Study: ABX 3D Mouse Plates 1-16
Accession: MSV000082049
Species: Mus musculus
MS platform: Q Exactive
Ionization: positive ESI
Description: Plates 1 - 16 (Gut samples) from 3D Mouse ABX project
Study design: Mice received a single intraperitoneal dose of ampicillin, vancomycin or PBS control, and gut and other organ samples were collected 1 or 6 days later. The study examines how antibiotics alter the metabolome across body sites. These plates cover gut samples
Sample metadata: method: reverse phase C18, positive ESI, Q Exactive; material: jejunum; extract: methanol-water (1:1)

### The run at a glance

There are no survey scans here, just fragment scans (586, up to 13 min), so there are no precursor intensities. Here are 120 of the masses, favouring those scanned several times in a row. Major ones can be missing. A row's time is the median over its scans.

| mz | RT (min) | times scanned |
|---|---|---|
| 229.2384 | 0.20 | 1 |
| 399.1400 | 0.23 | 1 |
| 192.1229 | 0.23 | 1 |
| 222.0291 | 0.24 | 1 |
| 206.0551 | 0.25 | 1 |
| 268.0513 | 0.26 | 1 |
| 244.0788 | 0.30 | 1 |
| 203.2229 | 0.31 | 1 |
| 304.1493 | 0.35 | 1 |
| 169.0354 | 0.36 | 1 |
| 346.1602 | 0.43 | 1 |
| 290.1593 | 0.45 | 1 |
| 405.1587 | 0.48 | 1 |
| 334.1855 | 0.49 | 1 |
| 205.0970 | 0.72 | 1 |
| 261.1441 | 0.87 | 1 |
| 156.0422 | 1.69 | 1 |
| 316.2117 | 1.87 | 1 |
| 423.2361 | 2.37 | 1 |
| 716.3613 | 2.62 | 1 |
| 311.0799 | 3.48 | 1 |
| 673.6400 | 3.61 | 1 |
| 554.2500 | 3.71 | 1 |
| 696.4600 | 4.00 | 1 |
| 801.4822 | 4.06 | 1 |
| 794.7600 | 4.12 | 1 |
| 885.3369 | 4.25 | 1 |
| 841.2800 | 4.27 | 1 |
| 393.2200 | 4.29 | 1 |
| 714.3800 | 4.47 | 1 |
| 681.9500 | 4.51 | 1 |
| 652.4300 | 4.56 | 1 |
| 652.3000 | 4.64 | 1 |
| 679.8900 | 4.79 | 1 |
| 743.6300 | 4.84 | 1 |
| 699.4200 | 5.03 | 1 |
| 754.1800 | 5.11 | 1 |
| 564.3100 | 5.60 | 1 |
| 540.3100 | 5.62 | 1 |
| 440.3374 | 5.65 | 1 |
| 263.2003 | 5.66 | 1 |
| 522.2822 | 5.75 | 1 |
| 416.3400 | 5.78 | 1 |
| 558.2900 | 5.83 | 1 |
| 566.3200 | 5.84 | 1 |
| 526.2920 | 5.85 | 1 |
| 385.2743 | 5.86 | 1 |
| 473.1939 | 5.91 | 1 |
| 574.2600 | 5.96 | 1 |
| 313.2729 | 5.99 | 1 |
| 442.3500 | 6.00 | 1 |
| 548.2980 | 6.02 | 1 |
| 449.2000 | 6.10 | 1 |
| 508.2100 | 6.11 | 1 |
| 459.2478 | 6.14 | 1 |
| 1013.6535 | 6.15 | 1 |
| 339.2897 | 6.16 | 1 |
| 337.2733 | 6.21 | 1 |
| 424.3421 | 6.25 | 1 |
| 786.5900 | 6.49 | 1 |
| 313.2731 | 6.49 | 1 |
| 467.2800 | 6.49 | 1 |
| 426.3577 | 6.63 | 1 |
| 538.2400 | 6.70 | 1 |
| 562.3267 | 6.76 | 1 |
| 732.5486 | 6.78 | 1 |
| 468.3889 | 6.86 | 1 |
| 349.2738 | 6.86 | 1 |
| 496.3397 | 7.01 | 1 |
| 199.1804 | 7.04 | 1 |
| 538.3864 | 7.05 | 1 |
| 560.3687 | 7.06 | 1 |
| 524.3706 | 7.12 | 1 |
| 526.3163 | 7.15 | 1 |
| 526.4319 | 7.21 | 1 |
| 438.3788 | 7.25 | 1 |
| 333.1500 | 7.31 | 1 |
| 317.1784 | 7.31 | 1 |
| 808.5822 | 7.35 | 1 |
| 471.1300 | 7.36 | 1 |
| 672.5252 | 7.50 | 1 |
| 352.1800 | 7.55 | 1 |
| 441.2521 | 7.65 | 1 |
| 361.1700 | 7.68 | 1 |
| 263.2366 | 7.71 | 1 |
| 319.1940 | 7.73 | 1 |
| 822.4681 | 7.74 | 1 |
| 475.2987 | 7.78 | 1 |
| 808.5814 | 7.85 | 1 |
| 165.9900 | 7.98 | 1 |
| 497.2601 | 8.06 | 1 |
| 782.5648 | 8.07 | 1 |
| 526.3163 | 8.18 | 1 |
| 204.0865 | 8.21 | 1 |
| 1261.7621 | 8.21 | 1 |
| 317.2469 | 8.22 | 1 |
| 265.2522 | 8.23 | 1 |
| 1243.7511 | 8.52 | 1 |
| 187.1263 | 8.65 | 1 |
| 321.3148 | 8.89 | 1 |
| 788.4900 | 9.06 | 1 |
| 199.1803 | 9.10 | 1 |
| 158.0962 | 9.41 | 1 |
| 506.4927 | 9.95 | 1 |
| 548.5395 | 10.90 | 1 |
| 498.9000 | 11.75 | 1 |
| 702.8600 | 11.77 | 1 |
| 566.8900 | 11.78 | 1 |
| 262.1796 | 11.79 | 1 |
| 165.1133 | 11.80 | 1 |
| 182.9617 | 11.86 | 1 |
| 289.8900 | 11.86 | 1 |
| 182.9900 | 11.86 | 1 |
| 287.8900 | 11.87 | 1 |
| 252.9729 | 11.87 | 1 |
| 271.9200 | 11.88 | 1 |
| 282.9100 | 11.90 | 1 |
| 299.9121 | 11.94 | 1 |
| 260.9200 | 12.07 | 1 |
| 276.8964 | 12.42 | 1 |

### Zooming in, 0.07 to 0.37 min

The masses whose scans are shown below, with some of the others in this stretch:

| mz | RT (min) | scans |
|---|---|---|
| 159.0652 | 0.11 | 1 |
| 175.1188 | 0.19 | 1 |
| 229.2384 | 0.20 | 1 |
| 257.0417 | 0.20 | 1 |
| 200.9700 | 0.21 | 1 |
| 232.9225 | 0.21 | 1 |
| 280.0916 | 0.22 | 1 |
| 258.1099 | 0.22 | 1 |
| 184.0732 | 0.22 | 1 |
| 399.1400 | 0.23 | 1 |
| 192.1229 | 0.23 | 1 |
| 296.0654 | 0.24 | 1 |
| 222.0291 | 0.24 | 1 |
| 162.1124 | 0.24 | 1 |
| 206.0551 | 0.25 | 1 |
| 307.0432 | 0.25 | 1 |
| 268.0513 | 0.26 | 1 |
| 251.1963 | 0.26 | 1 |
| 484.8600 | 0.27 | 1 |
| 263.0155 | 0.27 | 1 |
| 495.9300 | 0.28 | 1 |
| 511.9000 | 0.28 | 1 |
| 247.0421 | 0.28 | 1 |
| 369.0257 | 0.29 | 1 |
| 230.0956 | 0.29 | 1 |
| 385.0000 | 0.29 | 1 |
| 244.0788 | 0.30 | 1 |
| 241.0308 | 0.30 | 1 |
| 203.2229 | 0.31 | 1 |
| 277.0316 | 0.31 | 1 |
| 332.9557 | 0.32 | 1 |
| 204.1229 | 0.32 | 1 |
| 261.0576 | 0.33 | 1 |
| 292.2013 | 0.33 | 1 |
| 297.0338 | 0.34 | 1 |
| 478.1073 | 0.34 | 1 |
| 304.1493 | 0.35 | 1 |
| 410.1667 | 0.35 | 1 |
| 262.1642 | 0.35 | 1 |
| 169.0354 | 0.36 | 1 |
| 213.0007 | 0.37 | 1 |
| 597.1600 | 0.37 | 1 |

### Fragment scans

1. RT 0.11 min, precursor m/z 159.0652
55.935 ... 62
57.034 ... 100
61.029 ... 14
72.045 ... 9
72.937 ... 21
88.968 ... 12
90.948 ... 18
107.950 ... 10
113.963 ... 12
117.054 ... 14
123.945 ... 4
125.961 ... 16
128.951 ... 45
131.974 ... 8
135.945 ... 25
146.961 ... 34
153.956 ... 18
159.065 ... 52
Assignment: Tentative composition C7H11O4+.

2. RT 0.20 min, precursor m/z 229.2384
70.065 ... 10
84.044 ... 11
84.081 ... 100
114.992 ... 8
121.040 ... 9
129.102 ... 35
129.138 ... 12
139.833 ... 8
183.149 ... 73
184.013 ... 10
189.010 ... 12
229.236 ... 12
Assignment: The ion is C12H29N4+. A better scan would help confirm this.

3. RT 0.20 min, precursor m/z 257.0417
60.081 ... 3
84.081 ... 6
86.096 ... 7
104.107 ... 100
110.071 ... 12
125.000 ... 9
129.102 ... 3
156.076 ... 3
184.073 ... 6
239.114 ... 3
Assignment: Tentative composition C7H14O8P+. Another ion of the same compound would help confirm this. Much of the strong signal is not assigned to this ion.

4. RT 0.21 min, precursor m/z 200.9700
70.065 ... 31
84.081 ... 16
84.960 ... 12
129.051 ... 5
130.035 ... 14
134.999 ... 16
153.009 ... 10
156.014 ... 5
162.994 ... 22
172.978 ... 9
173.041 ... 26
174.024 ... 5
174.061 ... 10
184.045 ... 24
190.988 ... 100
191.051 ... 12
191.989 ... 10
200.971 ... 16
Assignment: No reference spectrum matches. No formula scored well.

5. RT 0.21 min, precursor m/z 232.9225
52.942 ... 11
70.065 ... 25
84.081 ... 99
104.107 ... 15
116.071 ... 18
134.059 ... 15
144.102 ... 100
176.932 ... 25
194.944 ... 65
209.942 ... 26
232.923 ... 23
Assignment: Likely inorganic or metal-containing ion. A better scan would help confirm this.

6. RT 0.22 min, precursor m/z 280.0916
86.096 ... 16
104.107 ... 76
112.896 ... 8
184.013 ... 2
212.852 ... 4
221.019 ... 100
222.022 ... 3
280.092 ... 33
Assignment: C8H20NO6P, seen as [M+Na]+; assigned to Glycero-3-phosphocholine, C[N+](C)(C)CCOP(=O)([O-])OCC(O)CO. Class: Glycerophospholipids.
Assigned peaks: 280.092 precursor; 221.019 C5H11NaO6P+ from *CCOP(=O)([O-])OCC(O)CO; 104.107 C5H14NO+ choline; 86.096 C5H12N+
Chance of each structure for C8H20NO6P [M+Na]+: Glycero-3-phosphocholine, C[N+](C)(C)CCOP(=O)([O-])OCC(O)CO, p=0.98; something else, p=0.02

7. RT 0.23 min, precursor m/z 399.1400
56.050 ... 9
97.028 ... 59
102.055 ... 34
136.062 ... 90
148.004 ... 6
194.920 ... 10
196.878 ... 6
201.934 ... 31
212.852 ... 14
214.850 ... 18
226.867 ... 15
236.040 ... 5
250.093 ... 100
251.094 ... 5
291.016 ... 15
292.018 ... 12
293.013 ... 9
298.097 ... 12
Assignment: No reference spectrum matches. No formula scored well. Small ions: 136.062 C5H6N5+, 102.055 C4H8NO2+, 97.028 C5H5O2+, 56.050 C3H6N+. Possible markers: 136.062 (protonated adenine).

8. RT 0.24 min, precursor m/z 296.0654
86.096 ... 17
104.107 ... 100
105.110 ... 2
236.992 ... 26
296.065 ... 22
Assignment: Comes out with scan 6, and together they fit one molecule, C8H20NO6P, as [M+Na]+ there and [M+K]+ here. [M+K]+ of C8H20NO6P, probably Glycero-3-phosphocholine, C[N+](C)(C)CCOP(=O)([O-])OCC(O)CO. Class: Glycerophospholipids.
Assigned peaks: 296.065 precursor; 236.992 C5H11KO6P+ from *CCOP(=O)([O-])OCC(O)CO; 104.107 C5H14NO+ choline; 86.096 C5H12N+
Chance of each structure for C8H20NO6P [M+K]+: Glycero-3-phosphocholine, C[N+](C)(C)CCOP(=O)([O-])OCC(O)CO, p=0.87; something else, p=0.13

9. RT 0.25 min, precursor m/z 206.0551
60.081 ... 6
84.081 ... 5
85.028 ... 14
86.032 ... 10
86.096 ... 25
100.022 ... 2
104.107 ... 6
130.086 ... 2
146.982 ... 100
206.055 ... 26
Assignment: [M+Na]+ of C5H14NO4P, probably Phosphocholine, C[N+](C)(C)CCOP(=O)([O-])O. Class: Organic phosphoric acids and derivatives.
Assigned peaks: 206.055 precursor; 146.982 C2H5NaO4P+ (C3H9N lost); 104.107 C5H14NO+ choline; 86.096 C5H12N+; 84.081 C5H10N+; 60.081 C3H10N+ protonated trimethylamine
Chance of each structure for C5H14NO4P [M+Na]+: Phosphocholine, C[N+](C)(C)CCOP(=O)([O-])O, p=0.89; something else, p=0.11

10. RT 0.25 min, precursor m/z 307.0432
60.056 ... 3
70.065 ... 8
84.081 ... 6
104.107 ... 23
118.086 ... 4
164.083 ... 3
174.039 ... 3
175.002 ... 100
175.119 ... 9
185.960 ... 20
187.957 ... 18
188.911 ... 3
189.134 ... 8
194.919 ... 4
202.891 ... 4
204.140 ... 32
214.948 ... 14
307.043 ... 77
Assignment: [M+K]+ of C10H12N4O5; best candidate, uncertain: Inosine, O=c1nc[nH]c2c1ncn2C1OC(CO)C(O)C1O. Another ion of the same compound would help confirm this.
Assigned peaks: 307.043 precursor; 175.002 C5H4KN4O+; 84.081 C5H10N+; 70.065 C4H8N+

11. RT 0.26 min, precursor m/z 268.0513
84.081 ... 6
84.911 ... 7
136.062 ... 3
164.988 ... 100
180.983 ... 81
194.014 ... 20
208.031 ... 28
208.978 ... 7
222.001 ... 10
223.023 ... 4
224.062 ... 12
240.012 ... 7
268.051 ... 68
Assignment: [M+K]+ of C9H15N3O2S, probably Ergothioneine, C[N+](C)(C)C(Cc1cnc([S-])[nH]1)C(=O)O. Class: Carboxylic acids and derivatives. Another ion of the same compound would help confirm this.
Assigned peaks: 268.051 precursor; 224.062 C8H15KN3S+ (CO2 lost); 208.978 C6H6KN2O2S+ from *C(Cc1cnc([S-])[nH]1)C(=O)O; 208.031 C7H11KN3S+ (C2H4O2 lost); 194.014 C6H9KN3S+ (C3H6O2 lost); 180.983 C5H6KN2OS+ (C4H9NO lost); 164.988 C5H6KN2S+; 84.081 C5H10N+

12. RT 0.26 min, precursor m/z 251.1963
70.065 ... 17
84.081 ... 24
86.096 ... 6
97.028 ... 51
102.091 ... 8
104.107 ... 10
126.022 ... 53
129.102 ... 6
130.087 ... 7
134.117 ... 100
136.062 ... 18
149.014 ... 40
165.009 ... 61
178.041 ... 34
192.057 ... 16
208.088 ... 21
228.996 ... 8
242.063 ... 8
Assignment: The ion is C11H27N2O4+. A better scan would help confirm this.

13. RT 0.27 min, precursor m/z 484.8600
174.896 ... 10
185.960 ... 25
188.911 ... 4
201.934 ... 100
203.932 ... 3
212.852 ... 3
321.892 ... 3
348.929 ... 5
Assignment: Likely inorganic or metal-containing ion.

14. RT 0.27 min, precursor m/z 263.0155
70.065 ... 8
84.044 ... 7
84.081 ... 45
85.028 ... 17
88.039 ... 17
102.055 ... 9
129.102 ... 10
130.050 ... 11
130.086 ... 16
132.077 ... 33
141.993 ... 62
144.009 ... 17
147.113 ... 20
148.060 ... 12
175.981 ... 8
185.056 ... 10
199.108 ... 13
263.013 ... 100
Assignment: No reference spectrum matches. No formula scored well. Small ions: 85.028 C4H5O2+.

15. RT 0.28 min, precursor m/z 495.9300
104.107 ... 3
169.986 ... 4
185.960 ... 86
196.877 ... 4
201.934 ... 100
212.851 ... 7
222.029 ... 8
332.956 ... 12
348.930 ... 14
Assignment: Likely inorganic or metal-containing ion.

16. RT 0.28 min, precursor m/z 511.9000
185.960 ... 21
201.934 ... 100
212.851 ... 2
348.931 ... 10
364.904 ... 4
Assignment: Likely inorganic or metal-containing ion.

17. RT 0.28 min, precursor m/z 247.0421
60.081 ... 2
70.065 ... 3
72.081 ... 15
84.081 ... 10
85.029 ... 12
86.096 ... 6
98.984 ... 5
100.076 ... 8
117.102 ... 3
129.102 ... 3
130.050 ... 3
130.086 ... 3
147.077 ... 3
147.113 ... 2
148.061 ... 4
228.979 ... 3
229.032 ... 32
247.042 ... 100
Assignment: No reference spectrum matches. Candidate ion formulas, none certain: C5H15N2O5S2+ 0.20. Precursor loses H2O to 229.032. Small ions: 85.029 C4H5O2+. Possible markers: 85.029 (the acylcarnitine marker).

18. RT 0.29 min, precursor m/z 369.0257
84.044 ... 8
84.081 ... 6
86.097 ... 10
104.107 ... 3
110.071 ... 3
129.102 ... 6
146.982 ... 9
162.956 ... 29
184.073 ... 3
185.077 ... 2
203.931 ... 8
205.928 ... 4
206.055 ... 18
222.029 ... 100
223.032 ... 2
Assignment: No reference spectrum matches. No formula scored well. Small ions: 129.102 C6H13N2O+, 86.097 C5H12N+, 84.081 C5H10N+, 84.044 C4H6NO+.

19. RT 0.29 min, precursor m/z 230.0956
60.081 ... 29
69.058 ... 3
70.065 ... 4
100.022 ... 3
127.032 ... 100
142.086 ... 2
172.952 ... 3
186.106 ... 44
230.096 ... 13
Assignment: Appears at about the same time as scan 11, and the two masses fit one molecule, C9H15N3O2S, as [M+K]+ there and [M+H]+ here. Level 2: Ergothioneine | C9H15N3O2S | [M+H]+ | C(Cc1c[nH]c(=S)[nH]1)(C(=O)[O-])[N+](C)(C)C. Class: Carboxylic acids and derivatives.
Assigned peaks: 230.096 precursor; 186.106 C8H16N3S+ (CO2 lost); 127.032 C5H7N2S+; 100.022 C4H6NS+; 60.081 C3H10N+ protonated trimethylamine

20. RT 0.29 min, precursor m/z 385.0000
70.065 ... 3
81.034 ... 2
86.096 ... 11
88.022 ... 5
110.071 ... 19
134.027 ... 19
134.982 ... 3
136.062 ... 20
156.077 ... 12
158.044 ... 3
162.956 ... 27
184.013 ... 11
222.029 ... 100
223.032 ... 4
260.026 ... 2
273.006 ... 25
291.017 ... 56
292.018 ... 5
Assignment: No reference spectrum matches. No formula scored well. Small ions: 136.062 C5H6N5+, 110.071 C5H8N3+, 86.096 C5H12N+. Possible markers: 136.062 (protonated adenine), 110.071 (histidine immonium).

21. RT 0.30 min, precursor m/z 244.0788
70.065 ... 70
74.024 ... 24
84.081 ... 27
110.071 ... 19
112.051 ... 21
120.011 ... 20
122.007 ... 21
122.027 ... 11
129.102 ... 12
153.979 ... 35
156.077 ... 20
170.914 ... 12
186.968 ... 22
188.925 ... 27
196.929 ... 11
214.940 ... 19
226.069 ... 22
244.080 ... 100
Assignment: The ion is C8H15NNaO6+. A better scan would help confirm this.

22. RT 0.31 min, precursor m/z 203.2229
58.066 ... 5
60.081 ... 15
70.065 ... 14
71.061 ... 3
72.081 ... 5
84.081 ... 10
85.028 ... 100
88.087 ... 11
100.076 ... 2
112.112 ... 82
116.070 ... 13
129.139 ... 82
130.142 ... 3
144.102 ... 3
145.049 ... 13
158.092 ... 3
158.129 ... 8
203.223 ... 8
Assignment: C10H26N4, seen as [M+H]+; assigned to Spermine, NCCCNCCCCNCCCN. Much of the strong signal is not assigned to this ion.

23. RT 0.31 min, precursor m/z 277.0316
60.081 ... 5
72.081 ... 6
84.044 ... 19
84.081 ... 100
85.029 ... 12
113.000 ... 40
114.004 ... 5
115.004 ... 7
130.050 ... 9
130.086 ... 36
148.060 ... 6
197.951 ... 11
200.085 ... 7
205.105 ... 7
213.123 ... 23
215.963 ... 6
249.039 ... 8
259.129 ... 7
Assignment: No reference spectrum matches. No formula scored well. Small ions: 130.050 C5H8NO3+, 85.029 C4H5O2+, 84.044 C4H6NO+, 72.081 C4H10N+. Possible markers: 84.044 (glutamate or glutamine fragment).

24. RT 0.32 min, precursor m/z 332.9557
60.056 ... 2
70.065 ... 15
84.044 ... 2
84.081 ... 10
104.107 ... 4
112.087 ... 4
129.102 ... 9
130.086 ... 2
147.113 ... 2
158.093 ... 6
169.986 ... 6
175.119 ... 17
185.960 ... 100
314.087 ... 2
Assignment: Likely inorganic or metal-containing ion. A better scan would help confirm this.

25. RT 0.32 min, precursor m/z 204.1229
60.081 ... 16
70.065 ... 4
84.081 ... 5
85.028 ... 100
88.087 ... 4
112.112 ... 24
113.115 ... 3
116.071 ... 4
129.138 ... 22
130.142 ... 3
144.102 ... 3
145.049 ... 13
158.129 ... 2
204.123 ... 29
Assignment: Tentatively Acetylcarnitine, CC(=O)OC(CC(=O)O)C[N+](C)(C)C or a related isomer (C9H18NO4, [M]+).
Assigned peaks: 204.123 precursor; 145.049 C6H9O4+ (C3H9N lost); 116.071 C5H10NO2+ (C4H8O2 lost); 112.112 C7H14N+ (C2H4O4 lost); 85.028 C4H5O2+; 84.081 C5H10N+; 70.065 C4H8N+; 60.081 C3H10N+

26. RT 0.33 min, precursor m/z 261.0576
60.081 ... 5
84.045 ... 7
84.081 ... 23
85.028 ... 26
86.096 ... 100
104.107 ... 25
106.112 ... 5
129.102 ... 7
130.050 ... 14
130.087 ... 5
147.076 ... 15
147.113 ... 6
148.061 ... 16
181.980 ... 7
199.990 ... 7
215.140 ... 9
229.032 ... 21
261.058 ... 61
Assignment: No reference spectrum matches. No formula scored well. Precursor loses CH4O to 229.032. Small ions: 130.050 C5H8NO3+, 85.028 C4H5O2+, 84.045 C4H6NO+, 60.081 C3H10N+. Possible markers: 85.028 (the acylcarnitine marker).

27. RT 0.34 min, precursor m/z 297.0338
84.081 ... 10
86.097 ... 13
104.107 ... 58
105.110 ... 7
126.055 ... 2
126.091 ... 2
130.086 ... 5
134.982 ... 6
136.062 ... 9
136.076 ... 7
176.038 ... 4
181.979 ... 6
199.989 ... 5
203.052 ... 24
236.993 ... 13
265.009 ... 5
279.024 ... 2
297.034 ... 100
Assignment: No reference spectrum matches. No formula scored well. Precursor loses C6H10O5 to 134.982. Small ions: 86.097 C5H12N+, 84.081 C5H10N+. Possible markers: 86.097 (leucine or isoleucine immonium), 84.081 (lysine or pipecolate immonium).

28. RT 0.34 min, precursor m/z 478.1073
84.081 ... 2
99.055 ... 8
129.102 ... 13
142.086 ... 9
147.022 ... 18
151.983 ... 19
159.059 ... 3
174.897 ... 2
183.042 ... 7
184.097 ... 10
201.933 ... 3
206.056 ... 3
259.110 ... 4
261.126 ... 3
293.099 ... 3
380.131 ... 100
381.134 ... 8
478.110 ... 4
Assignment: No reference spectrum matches. No formula scored well. Precursor loses H3PO4 to 380.131. Small ions: 142.086 C7H12NO2+, 129.102 C6H13N2O+, 99.055 C4H7N2O+.

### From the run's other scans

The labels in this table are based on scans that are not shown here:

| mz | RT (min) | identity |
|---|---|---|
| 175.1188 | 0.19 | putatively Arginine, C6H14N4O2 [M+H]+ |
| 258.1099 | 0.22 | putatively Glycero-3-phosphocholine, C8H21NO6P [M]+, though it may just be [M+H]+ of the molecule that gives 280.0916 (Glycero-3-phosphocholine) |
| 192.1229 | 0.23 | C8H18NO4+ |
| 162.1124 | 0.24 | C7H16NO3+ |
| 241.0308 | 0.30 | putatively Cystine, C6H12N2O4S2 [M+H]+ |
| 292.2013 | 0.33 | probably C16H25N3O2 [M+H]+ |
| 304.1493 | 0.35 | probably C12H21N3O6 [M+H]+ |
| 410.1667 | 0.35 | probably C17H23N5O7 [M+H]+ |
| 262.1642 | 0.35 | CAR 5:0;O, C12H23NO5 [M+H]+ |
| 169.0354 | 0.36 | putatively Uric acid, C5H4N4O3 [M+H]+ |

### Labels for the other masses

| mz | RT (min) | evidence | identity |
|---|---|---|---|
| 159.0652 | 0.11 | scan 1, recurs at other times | tentatively C7H11O4+ (perhaps background, or a peak's tail) |
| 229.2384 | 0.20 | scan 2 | probably C12H29N4+ |
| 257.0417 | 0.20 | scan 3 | tentatively C7H14O8P+ (the spectrum may be mixed) |
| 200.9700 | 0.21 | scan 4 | unknown |
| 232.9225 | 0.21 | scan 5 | probably an inorganic or metal-containing ion |
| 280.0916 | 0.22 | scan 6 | Glycero-3-phosphocholine, C8H20NO6P [M+Na]+ |
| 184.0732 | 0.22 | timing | probably [M+H]+ of the molecule that gives 206.0551 (likely Phosphocholine) |
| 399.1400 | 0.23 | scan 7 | unknown |
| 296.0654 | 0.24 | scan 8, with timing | probably [M+K]+ of the molecule that gives 280.0916 (Glycero-3-phosphocholine) |
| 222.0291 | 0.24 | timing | probably [M+K]+ of the molecule that gives 206.0551 (likely Phosphocholine) |
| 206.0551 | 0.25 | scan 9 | likely Phosphocholine, C5H14NO4P [M+Na]+ |
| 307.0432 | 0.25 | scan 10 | tentatively Inosine, C10H12N4O5 [M+K]+ |
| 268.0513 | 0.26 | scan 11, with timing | probably [M+K]+ of the molecule that gives 230.0956 (putatively Ergothioneine) |
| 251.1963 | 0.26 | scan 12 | probably C11H27N2O4+ |
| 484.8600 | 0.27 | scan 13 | probably an inorganic or metal-containing ion |
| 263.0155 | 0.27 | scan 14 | unknown |
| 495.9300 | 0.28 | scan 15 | probably an inorganic or metal-containing ion |
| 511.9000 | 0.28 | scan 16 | probably an inorganic or metal-containing ion |
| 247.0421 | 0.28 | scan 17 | unknown |
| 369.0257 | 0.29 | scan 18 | unknown |
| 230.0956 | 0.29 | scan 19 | putatively Ergothioneine, C9H15N3O2S [M+H]+ |
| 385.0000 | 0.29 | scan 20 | unknown |
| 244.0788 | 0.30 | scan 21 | probably C8H15NNaO6+ |
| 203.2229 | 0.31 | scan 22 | likely Spermine, C10H26N4 [M+H]+ (the spectrum may be mixed) |
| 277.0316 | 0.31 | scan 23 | unknown |
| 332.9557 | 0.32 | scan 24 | probably an inorganic or metal-containing ion |
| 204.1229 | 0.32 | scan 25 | tentatively Acetylcarnitine or an isomer, C9H18NO4 [M]+ |
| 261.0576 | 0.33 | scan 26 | unknown |
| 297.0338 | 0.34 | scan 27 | unknown |
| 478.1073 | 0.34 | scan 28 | unknown |
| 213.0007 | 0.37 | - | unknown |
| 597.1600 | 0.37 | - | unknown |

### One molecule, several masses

- At 0.22 min, 2 masses probably come from one molecule, Glycero-3-phosphocholine (C8H20NO6P): 280.0916 [M+Na]+ and 296.0654 [M+K]+.
- At 0.25 min, 3 masses probably come from one molecule, likely Phosphocholine (C5H14NO4P): 206.0551 [M+Na]+, 184.0732 [M+H]+ and 222.0291 [M+K]+.
- At 0.29 min, 2 masses probably come from one molecule, putatively Ergothioneine (C9H15N3O2S): 230.0956 [M+H]+ and 268.0513 [M+K]+.